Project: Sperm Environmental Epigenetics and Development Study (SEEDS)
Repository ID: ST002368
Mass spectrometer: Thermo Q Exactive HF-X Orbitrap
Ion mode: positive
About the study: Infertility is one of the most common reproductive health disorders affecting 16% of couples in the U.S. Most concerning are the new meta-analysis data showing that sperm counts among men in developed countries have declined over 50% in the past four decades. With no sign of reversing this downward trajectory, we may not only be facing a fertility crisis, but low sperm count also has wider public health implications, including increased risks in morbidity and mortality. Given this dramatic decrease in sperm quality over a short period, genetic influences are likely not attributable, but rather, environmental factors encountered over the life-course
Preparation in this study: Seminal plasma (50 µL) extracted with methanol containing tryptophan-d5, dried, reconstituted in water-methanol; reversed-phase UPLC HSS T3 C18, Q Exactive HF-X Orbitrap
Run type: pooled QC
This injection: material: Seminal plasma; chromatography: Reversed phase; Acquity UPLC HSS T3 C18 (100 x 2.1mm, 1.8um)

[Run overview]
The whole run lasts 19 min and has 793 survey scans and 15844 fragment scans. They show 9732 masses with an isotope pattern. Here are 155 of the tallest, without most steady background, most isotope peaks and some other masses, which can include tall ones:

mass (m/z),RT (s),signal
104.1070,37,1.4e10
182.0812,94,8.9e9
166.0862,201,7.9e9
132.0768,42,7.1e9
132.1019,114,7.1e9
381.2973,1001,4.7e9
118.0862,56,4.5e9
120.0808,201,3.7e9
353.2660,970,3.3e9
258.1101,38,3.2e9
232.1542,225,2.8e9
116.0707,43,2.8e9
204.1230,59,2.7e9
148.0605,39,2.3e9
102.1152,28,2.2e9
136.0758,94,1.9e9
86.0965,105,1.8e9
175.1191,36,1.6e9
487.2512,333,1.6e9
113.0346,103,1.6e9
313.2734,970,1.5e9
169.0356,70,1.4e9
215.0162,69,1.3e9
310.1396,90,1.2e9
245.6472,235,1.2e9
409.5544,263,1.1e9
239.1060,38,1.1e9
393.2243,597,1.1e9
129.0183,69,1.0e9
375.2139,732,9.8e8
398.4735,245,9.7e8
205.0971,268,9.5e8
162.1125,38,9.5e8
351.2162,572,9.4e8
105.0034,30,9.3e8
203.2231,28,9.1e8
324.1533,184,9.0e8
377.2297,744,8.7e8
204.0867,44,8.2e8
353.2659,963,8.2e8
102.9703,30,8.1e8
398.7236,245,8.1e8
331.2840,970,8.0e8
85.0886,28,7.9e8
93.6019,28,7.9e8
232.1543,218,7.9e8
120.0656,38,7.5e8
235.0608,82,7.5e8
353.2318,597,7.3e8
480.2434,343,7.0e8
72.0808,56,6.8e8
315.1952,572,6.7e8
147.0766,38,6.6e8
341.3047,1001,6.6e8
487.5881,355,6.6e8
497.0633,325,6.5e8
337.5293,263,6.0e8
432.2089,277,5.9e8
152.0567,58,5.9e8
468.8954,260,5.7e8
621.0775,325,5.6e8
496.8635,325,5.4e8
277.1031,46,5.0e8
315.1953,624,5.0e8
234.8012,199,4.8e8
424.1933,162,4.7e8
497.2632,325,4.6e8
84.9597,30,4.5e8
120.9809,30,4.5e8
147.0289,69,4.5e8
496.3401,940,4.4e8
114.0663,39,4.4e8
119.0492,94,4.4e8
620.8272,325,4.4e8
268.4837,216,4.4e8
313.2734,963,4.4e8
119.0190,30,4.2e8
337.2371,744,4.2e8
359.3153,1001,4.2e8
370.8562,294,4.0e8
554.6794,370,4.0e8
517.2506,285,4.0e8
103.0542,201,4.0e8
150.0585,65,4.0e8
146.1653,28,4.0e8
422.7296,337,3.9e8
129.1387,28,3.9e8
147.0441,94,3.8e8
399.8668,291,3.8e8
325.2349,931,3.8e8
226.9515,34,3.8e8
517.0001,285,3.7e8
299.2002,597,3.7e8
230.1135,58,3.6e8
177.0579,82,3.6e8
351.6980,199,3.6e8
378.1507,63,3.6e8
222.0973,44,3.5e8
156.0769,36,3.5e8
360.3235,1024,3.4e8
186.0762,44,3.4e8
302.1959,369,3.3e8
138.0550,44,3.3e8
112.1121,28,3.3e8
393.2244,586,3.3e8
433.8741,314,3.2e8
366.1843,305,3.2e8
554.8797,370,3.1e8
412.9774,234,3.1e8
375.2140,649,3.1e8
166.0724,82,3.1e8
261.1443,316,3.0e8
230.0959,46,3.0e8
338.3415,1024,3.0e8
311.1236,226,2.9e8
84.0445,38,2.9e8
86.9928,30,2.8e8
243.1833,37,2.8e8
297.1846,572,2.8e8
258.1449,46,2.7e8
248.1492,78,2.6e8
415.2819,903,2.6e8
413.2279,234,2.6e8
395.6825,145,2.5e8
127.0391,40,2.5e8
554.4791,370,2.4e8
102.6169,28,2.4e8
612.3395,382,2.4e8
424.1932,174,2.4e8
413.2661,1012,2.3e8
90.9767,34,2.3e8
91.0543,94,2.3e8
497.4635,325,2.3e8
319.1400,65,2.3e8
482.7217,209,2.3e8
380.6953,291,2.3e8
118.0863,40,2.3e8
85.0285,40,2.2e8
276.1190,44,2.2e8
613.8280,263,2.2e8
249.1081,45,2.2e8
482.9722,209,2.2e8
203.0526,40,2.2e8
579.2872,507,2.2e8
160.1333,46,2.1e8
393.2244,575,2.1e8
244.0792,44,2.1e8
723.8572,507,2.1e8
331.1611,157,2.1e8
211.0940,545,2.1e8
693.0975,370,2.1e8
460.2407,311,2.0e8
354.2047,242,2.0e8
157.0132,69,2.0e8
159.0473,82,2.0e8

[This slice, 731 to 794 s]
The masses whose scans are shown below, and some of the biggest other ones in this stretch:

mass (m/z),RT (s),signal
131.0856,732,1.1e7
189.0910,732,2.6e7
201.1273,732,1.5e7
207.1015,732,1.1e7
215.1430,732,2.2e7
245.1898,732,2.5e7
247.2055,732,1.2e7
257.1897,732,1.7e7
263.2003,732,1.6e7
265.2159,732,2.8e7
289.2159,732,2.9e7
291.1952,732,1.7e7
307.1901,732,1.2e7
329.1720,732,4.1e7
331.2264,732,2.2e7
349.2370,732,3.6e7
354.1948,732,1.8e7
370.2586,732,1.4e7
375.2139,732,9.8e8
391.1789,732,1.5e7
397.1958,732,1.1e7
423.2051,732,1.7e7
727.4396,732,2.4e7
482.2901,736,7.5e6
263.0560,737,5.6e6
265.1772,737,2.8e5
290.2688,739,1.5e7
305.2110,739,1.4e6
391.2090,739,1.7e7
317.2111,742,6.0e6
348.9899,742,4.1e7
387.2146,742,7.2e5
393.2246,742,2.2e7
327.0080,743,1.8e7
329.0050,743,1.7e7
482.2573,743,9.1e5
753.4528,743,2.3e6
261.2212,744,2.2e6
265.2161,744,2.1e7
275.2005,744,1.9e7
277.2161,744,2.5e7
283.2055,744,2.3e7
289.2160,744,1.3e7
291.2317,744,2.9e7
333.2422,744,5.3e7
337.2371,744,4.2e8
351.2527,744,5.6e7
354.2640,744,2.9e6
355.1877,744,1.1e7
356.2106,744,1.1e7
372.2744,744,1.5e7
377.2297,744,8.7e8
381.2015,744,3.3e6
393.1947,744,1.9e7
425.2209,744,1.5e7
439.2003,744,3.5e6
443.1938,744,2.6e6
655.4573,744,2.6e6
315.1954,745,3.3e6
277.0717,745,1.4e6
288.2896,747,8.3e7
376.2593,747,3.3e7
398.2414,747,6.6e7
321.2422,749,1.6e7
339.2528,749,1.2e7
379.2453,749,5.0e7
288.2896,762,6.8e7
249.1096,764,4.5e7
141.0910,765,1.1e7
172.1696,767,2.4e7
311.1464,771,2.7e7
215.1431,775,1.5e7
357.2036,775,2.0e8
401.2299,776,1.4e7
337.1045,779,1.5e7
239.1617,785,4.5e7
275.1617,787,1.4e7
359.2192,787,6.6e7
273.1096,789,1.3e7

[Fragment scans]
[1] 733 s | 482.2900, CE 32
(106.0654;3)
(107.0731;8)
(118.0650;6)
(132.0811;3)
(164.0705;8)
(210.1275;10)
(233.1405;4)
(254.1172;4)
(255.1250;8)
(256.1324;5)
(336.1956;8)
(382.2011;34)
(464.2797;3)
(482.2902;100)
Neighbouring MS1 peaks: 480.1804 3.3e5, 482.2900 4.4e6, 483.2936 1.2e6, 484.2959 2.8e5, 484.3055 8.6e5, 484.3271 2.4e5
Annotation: Ion formula C29H40NO5+; adduct and structure open. (p = 0.98).
Peaks:
m/z 106.0654 C7H8N+
m/z 107.0731 C7H9N+•
m/z 118.0650 C8H8N+
m/z 132.0811 C9H10N+
m/z 164.0705 C9H10NO2+
m/z 210.1275 C15H16N+
m/z 233.1405 C14H19NO2+•
m/z 254.1172 C16H16NO2+
m/z 255.1250 C16H17NO2+•
m/z 256.1324 C16H18NO2+
m/z 336.1956 C22H26NO2+
m/z 382.2011 C23H28NO4+
m/z 464.2797 C29H38NO4+
m/z 482.2902 precursor

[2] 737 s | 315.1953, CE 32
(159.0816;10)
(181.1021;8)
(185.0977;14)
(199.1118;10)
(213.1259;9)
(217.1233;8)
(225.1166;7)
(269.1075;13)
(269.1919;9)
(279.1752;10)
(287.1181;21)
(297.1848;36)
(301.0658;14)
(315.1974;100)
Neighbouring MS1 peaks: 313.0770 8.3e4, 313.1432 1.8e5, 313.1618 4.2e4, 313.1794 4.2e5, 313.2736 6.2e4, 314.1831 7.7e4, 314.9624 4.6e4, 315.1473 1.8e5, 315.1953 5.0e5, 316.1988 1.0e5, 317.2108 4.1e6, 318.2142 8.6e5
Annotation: Ion formula C20H27O3+; adduct and structure open. (p = 0.99).
Peaks:
m/z 159.0816 C11H11O+
m/z 181.1021 C14H13+
m/z 199.1118 C14H15O+
m/z 217.1233 C14H17O2+
m/z 279.1752 C20H23O+
m/z 297.1848 C20H25O2+
m/z 315.1974 precursor

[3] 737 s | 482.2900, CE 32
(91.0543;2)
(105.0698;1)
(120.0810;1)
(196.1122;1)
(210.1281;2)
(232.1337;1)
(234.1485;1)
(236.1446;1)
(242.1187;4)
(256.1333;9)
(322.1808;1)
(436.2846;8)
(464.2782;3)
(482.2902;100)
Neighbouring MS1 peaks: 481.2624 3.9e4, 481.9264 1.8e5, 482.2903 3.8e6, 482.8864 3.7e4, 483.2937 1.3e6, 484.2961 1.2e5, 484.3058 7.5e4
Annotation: Ion formula C29H40NO5+; adduct and structure open. (p = 0.98).
Peaks:
m/z 91.0543 C7H7+
m/z 105.0698 C8H9+
m/z 120.0810 C8H10N+
m/z 196.1122 C14H14N+
m/z 210.1281 C15H16N+
m/z 232.1337 C14H18NO2+
m/z 234.1485 C14H20NO2+
m/z 242.1187 C15H16NO2+
m/z 256.1333 C16H18NO2+
m/z 322.1808 C21H24NO2+
m/z 436.2846 C28H38NO3+
m/z 464.2782 C29H38NO4+
m/z 482.2902 precursor

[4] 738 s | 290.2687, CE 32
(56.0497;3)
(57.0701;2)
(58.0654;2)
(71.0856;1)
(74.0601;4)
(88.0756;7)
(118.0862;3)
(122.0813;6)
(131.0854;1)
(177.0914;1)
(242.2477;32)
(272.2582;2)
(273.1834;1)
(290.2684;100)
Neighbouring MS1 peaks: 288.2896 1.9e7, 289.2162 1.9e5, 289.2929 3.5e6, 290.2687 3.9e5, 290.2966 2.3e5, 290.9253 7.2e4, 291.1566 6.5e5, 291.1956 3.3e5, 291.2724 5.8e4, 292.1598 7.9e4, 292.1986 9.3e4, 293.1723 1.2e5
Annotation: Ion formula C16H36NO3+; adduct and structure open. (p = 0.99).
Peaks:
m/z 56.0497 C3H6N+
m/z 57.0701 C4H9+
m/z 58.0654 C3H8N+
m/z 71.0856 C5H11+
m/z 74.0601 C3H8NO+
m/z 88.0756 C4H10NO+
m/z 118.0862 C5H12NO2+
m/z 122.0813 C4H12NO3+
m/z 242.2477 C15H32NO+
m/z 272.2582 C16H34NO2+
m/z 290.2684 precursor

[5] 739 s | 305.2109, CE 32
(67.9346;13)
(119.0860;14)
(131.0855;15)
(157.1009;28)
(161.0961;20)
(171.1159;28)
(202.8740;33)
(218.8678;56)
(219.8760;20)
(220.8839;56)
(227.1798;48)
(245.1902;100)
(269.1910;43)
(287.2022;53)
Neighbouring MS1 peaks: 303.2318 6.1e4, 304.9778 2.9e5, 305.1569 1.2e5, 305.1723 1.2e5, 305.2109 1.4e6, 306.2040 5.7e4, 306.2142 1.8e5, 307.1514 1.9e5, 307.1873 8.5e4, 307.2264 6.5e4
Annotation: Ion formula C19H29O3+; adduct and structure open. This ion alone may not settle the call. (p = 0.97).
Peaks:
m/z 119.0860 C9H11+
m/z 131.0855 C10H11+
m/z 157.1009 C12H13+
m/z 161.0961 C11H13O+
m/z 227.1798 C17H23+
m/z 245.1902 C17H25O+
m/z 269.1910 C19H25O+

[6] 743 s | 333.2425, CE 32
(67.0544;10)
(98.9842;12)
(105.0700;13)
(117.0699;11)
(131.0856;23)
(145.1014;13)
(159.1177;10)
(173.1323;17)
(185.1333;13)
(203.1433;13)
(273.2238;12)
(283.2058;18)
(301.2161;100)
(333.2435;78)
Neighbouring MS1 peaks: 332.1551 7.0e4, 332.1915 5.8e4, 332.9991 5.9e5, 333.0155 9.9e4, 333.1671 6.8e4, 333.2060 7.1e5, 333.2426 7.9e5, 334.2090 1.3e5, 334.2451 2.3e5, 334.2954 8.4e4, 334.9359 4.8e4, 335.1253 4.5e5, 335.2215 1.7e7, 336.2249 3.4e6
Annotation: Ion formula C21H33O3+; adduct and structure open. (p = 1.00).
Structure candidates, most likely first:
CCCCCC(O)C=CC1C(=O)C=CC1CCCCCCC(=O)OC as [M+H-H2O]+ 20%
CCCCCC=CC=C1C=CC(=O)C1CCCCCCC(=O)OC as [M+H]+ (in silico) 5%
Prostaglandin A1 methyl ester, CCCCCC(O)C=CC1C=CC(=O)C1CCCCCCC(=O)OC as [M+H-H2O]+ 3%
none of these 72%
Peaks:
m/z 67.0544 C5H7+
m/z 105.0700 C8H9+
m/z 117.0699 C9H9+
m/z 131.0856 C10H11+
m/z 145.1014 C11H13+
m/z 159.1177 C12H15+
m/z 173.1323 C13H17+
m/z 185.1333 C14H17+
m/z 203.1433 C14H19O+
m/z 283.2058 C20H27O+
m/z 301.2161 C20H29O2+
m/z 333.2435 precursor

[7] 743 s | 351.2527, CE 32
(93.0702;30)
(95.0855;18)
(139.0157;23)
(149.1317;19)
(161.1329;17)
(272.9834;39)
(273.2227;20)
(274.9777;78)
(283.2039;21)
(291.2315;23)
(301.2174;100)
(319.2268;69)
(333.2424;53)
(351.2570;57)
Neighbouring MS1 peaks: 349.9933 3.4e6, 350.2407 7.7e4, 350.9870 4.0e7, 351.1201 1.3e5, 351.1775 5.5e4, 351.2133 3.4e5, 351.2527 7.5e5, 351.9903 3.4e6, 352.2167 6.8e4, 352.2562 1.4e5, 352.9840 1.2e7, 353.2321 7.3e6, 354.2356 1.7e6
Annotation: Ion formula C21H35O4+; adduct and structure open. (p = 1.00).
Peaks:
m/z 93.0702 C7H9+
m/z 95.0855 C7H11+
m/z 149.1317 C11H17+
m/z 161.1329 C12H17+
m/z 291.2315 C19H31O2+
m/z 301.2174 C20H29O2+
m/z 319.2268 C20H31O3+
m/z 333.2424 C21H33O3+
m/z 351.2570 precursor

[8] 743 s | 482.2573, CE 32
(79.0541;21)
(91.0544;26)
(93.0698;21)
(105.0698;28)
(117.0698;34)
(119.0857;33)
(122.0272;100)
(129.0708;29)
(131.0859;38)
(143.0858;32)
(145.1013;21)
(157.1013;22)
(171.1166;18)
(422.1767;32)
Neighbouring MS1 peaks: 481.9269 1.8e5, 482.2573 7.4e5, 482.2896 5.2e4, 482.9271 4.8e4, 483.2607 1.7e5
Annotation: Likely formula C25H39NO6S ([M+H]+, ion C25H40NO6S+). (p = 0.92).
Peaks:
m/z 79.0541 C6H7+
m/z 91.0544 C7H7+
m/z 93.0698 C7H9+
m/z 105.0698 C8H9+
m/z 117.0698 C9H9+
m/z 119.0857 C9H11+
m/z 122.0272 C3H8NO2S+
m/z 129.0708 C10H9+
m/z 131.0859 C10H11+
m/z 143.0858 C11H11+
m/z 145.1013 C11H13+
m/z 157.1013 C12H13+
m/z 171.1166 C13H15+
m/z 422.1767 C22H30O6S+•

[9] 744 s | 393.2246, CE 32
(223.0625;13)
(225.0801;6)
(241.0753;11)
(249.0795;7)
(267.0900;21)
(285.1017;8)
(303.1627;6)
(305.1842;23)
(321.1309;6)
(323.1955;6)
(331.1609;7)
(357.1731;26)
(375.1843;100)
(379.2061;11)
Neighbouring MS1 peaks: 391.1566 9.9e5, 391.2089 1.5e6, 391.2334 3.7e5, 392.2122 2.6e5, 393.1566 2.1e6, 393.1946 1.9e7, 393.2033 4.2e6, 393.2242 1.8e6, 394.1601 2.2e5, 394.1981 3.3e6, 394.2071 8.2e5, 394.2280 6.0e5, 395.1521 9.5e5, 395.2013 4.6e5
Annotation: Tentative composition C20H34NaO6+. A better scan would help confirm this. Much of the strong signal is not assigned to this ion. The spectrum may be mixed.

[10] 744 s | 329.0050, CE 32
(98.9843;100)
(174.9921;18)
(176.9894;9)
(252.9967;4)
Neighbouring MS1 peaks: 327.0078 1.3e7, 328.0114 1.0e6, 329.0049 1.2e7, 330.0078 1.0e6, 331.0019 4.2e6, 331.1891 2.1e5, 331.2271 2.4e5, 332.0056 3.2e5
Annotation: Tentative composition C9H19Cl3O4P+. What was isolated is the M+2 isotope of that ion. (p = 0.78)

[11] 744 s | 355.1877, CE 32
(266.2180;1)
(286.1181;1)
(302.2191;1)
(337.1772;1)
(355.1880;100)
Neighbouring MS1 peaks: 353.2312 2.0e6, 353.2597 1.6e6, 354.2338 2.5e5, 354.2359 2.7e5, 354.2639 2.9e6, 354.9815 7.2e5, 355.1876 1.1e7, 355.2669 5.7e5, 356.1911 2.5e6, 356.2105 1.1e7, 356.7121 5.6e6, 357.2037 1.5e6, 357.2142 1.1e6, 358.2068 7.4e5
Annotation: Tentative composition C20H28NaO4+. (p = 0.89).
Structure candidates for C20H28O4 [M+Na]+, most likely first:
PGB3 (LMFA03010141), CCC=CCC(O)C=CC1=C(CC=CCCCC(=O)O)C(=O)CC1 14%
CCC=CCC(O)C=CC1=CCC(=O)C1CC=CCCCC(=O)O 3%
none of these 83%
Peaks:
m/z 286.1181 C15H19NaO4+•
m/z 337.1772 C20H26NaO3+
m/z 355.1880 precursor

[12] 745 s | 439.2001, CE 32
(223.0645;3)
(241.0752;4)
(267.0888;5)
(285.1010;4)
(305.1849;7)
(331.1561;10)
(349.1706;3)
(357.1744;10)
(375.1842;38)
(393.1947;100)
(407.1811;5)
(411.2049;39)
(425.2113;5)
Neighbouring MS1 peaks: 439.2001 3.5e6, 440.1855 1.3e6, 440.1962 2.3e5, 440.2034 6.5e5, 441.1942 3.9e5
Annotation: Neutral losses: CO to 411.2049, CH2O2 to 393.1947, CH2O2 + H2O to 375.1842.

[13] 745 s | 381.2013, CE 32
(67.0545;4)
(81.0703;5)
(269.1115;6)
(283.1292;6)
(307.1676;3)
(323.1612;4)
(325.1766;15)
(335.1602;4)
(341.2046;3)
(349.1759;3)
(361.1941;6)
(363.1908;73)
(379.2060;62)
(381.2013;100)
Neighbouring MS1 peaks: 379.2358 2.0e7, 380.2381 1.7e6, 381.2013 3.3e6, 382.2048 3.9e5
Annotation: Neutral losses: H2O to 363.1908. By mass alone: 81.0703 C6H9+, 67.0545 C5H7+.

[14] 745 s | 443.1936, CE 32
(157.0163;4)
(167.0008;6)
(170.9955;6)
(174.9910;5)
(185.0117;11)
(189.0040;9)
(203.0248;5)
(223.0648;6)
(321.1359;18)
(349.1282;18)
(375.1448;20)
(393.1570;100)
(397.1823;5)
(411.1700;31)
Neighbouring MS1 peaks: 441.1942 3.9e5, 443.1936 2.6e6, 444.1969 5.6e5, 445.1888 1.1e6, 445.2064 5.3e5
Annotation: Candidate ion formulas, none certain: C21H32ClN2O6+, score 0.24.

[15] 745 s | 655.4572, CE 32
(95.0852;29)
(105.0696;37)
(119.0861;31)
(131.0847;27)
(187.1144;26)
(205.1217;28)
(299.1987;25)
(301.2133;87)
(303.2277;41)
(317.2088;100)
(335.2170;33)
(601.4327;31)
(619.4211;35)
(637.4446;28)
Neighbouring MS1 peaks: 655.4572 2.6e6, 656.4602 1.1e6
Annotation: Tentative composition C40H63O7+.

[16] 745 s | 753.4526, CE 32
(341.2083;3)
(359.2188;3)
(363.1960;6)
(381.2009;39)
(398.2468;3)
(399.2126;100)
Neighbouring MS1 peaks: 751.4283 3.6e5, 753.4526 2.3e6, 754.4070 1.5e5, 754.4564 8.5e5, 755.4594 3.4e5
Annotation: Unknown.

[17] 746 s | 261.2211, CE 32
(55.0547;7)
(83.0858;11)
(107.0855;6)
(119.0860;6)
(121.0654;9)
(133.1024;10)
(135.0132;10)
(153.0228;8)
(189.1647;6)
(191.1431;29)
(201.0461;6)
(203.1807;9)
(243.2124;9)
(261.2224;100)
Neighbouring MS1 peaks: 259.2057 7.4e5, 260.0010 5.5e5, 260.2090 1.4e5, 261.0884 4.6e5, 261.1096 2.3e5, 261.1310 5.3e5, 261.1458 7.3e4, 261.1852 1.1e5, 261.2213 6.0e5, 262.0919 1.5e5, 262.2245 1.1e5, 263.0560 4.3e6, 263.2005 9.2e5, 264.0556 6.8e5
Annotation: Ion formula C18H29O+; adduct and structure open. This ion alone may not settle the call. (p = 0.98).
Peaks:
m/z 55.0547 C4H7+
m/z 83.0858 C6H11+
m/z 107.0855 C8H11+
m/z 119.0860 C9H11+
m/z 121.0654 C8H9O+
m/z 189.1647 C14H21+
m/z 191.1431 C13H19O+
m/z 261.2224 precursor

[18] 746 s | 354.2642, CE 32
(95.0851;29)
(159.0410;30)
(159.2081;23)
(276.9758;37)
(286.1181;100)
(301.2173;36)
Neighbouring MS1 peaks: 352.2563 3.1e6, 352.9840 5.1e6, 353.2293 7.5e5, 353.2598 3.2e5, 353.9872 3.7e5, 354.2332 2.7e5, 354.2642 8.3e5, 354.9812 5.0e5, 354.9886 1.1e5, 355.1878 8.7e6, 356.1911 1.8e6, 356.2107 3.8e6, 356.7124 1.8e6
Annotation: Tentative composition C20H36NO4+. The spectrum may be mixed.

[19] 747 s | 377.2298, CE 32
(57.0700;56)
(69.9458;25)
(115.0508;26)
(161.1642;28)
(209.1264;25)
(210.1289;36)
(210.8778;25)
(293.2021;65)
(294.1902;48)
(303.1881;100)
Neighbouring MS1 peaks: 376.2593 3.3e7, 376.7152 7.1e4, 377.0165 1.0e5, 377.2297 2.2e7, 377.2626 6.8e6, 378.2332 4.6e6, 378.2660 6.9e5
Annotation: Ion formula C20H34NaO5+; adduct and structure open. A better scan would help confirm this.

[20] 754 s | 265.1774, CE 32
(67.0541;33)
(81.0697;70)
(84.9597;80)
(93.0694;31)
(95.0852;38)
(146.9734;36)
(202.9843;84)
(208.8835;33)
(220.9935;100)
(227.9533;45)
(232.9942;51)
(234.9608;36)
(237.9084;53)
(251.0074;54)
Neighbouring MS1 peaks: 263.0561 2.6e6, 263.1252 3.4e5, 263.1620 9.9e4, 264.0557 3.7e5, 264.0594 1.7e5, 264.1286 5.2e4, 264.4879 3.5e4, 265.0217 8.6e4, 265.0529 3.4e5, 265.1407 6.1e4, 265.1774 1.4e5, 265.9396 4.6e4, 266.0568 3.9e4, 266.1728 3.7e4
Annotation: By mass alone: 95.0852 C7H11+, 93.0694 C7H9+, 81.0697 C6H9+, 67.0541 C5H7+. The spectrum may be mixed.

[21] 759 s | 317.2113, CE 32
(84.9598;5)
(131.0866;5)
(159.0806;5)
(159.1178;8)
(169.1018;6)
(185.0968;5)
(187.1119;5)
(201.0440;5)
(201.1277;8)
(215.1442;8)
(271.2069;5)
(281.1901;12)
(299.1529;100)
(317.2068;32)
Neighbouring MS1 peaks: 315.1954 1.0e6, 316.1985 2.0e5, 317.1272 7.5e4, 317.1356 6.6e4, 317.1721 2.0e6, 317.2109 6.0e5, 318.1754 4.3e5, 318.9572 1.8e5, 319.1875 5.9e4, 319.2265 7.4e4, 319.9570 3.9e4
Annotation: Tentative composition C20H29O3+. Much of the strong signal is not assigned to this ion. The spectrum may be mixed.

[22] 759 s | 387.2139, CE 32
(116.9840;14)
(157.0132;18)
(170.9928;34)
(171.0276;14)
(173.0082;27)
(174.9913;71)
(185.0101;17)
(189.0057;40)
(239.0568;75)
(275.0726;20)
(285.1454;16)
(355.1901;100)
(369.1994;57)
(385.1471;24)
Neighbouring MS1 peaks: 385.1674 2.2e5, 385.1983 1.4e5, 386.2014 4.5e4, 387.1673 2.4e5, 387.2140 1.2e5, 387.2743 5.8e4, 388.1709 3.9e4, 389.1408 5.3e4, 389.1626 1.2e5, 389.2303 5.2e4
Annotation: Tentative composition C21H32NaO5+. A better scan would help confirm this. The spectrum may be mixed.

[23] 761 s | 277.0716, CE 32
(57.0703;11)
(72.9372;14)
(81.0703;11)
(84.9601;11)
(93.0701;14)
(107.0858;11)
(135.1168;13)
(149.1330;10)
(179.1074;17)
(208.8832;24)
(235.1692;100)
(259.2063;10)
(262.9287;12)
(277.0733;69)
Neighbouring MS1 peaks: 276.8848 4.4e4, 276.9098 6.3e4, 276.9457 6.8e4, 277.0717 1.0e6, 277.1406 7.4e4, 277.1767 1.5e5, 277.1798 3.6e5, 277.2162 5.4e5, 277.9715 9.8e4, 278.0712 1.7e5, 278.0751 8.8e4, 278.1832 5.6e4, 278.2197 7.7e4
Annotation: Likely inorganic or metal-containing ion. A better scan would help confirm this. (p = 0.78) The spectrum may be mixed.

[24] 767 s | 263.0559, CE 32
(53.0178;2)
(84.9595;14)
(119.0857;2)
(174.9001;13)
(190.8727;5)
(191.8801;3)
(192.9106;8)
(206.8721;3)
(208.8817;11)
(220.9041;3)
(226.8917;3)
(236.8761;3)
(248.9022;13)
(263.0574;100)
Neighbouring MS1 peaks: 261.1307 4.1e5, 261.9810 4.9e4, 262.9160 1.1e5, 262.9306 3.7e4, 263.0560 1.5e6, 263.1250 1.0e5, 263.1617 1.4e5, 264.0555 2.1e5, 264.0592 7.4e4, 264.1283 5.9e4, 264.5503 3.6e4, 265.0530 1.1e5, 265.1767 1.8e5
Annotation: Likely inorganic or metal-containing ion. (p = 0.80)

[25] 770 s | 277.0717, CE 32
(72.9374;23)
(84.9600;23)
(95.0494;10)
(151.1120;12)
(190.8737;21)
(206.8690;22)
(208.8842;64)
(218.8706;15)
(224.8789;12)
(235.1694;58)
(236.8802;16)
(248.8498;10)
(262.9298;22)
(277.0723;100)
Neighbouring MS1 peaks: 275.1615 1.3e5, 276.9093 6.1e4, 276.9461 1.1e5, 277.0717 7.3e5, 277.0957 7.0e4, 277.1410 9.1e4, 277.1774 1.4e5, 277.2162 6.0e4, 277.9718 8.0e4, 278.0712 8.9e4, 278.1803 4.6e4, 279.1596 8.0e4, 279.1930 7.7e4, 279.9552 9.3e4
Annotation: Likely inorganic or metal-containing ion. (p = 0.80)

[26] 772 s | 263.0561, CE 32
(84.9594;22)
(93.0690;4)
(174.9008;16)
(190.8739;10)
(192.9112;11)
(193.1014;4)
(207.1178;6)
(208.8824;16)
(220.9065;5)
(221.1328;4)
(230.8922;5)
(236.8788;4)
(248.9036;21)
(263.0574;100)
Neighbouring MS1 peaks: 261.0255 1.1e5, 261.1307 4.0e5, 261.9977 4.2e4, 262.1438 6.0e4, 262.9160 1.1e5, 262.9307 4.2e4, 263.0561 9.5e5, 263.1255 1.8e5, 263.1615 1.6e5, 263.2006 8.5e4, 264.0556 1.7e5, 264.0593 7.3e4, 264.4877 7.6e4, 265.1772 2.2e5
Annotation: Likely inorganic or metal-containing ion. (p = 0.80)

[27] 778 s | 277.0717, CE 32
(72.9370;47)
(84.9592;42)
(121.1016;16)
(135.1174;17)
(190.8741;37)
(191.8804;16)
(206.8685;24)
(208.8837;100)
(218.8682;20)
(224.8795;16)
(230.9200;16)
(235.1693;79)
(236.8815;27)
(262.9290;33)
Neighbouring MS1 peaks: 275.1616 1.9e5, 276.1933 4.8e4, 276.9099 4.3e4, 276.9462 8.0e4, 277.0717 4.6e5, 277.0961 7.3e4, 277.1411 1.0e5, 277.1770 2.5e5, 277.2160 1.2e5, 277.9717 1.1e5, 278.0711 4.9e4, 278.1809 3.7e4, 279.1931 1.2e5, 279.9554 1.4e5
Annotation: Likely inorganic or metal-containing ion. (p = 0.80) The spectrum may be mixed.

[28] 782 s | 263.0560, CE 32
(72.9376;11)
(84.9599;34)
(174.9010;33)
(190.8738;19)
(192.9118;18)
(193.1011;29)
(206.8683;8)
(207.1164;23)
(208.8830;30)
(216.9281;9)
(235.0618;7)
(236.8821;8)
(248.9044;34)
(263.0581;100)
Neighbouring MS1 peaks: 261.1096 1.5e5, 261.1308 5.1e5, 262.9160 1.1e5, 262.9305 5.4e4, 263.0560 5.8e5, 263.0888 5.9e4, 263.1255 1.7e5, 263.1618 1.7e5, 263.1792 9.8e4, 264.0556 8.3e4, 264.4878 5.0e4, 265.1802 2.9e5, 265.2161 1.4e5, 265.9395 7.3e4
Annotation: Likely inorganic or metal-containing ion. (p = 0.80) The spectrum may be mixed.

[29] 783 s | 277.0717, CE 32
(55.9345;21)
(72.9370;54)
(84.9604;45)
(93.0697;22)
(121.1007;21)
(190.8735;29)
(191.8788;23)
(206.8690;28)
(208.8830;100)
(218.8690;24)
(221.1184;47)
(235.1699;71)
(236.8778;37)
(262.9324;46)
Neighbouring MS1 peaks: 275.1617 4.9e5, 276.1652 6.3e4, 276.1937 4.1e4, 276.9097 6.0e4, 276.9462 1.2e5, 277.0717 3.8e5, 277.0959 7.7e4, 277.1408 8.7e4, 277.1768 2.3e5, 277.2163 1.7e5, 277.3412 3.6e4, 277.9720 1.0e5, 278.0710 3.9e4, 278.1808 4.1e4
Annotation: Likely inorganic or metal-containing ion. (p = 0.80) The spectrum may be mixed.

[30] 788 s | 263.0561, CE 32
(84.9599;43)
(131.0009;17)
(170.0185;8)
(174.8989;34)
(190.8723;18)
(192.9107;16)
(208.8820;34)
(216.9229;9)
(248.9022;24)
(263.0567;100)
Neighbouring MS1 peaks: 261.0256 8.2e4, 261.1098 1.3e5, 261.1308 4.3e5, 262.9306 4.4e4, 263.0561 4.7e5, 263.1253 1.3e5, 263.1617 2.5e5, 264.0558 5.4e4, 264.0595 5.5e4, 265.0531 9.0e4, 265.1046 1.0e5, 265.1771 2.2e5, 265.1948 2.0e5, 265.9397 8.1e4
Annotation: Likely inorganic or metal-containing ion. (p = 0.80)

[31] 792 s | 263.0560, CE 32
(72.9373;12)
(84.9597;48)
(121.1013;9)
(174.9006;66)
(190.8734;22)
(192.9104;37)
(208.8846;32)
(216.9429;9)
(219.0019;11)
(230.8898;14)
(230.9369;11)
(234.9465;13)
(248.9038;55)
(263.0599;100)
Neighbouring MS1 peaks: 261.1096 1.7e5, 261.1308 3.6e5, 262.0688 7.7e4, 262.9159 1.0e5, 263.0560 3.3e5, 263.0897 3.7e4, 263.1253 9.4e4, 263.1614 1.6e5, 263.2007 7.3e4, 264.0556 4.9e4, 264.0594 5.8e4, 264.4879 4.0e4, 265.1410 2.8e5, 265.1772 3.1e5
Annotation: Likely inorganic or metal-containing ion. (p = 0.80) The spectrum may be mixed.

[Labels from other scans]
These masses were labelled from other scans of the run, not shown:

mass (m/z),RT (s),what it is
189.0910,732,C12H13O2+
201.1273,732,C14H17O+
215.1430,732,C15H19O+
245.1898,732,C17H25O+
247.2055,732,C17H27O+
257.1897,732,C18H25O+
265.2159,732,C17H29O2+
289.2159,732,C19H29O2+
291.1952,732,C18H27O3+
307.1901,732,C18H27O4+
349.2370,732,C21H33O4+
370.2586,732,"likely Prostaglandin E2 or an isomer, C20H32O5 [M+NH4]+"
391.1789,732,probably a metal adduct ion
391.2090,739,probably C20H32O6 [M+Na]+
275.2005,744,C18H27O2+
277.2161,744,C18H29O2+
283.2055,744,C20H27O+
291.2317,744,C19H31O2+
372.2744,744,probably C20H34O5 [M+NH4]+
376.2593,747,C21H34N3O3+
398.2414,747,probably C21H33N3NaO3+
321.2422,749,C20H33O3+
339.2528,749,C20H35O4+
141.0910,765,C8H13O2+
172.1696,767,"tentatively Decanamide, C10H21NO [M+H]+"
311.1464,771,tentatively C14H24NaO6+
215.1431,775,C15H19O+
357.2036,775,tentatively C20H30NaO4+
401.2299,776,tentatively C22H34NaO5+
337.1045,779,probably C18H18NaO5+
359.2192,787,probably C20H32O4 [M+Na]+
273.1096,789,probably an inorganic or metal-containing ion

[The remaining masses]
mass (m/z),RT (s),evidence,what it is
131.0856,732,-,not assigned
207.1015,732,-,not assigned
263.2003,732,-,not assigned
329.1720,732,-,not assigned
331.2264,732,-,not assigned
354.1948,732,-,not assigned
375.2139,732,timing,probably [M+Na]+ of the molecule that gives 370.2586 (likely Prostaglandin E2 or an isomer)
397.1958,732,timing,probably [M+2Na-H]+ of the molecule that gives 370.2586 (likely Prostaglandin E2 or an isomer)
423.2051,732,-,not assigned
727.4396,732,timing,probably [2M+Na]+ of the molecule that gives 370.2586 (likely Prostaglandin E2 or an isomer)
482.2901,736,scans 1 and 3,C29H40NO5+
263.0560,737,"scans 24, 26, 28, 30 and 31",probably an inorganic or metal-containing ion
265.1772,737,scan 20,not assigned
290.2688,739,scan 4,C16H36NO3+
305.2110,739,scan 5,probably C19H29O3+
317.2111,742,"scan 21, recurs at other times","tentatively C20H29O3+ (the spectrum may be mixed) (perhaps background, or a peak's tail)"
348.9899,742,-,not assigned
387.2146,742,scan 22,tentatively C21H32NaO5+ (the spectrum may be mixed)
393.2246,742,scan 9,tentatively C20H34NaO6+ (the spectrum may be mixed)
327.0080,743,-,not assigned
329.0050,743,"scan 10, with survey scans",probably an isotope peak of 327.0080
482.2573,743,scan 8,probably C25H39NO6S [M+H]+
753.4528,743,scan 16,not assigned
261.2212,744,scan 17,probably C18H29O+
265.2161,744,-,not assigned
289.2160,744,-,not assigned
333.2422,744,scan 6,C21H33O3+
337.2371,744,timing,probably [M+H-H2O]+ of the molecule that gives 372.2744 (C20H34O5)
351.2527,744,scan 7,C21H35O4+
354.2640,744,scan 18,tentatively C20H36NO4+ (the spectrum may be mixed)
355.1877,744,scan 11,tentatively C20H28NaO4+
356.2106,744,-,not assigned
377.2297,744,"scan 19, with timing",probably [M+Na]+ of the molecule that gives 372.2744 (C20H34O5)
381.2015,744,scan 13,not assigned
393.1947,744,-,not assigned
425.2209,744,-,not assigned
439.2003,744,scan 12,not assigned
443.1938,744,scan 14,not assigned
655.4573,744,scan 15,tentatively C40H63O7+
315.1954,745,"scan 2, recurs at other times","C20H27O3+ (perhaps background, or a peak's tail)"
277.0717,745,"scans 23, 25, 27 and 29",probably an inorganic or metal-containing ion
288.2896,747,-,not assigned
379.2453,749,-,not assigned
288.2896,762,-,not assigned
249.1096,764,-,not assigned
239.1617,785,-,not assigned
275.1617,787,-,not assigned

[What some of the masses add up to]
- At 732 s, 4 masses probably come from one molecule, likely Prostaglandin E2 or an isomer (C20H32O5): 370.2586 [M+NH4]+, 375.2139 [M+Na]+, 397.1958 [M+2Na-H]+ and 727.4396 [2M+Na]+.
- At 744 s, 3 masses probably come from one molecule, C20H34O5: 372.2744 [M+NH4]+, 377.2297 [M+Na]+ and 337.2371 [M+H-H2O]+.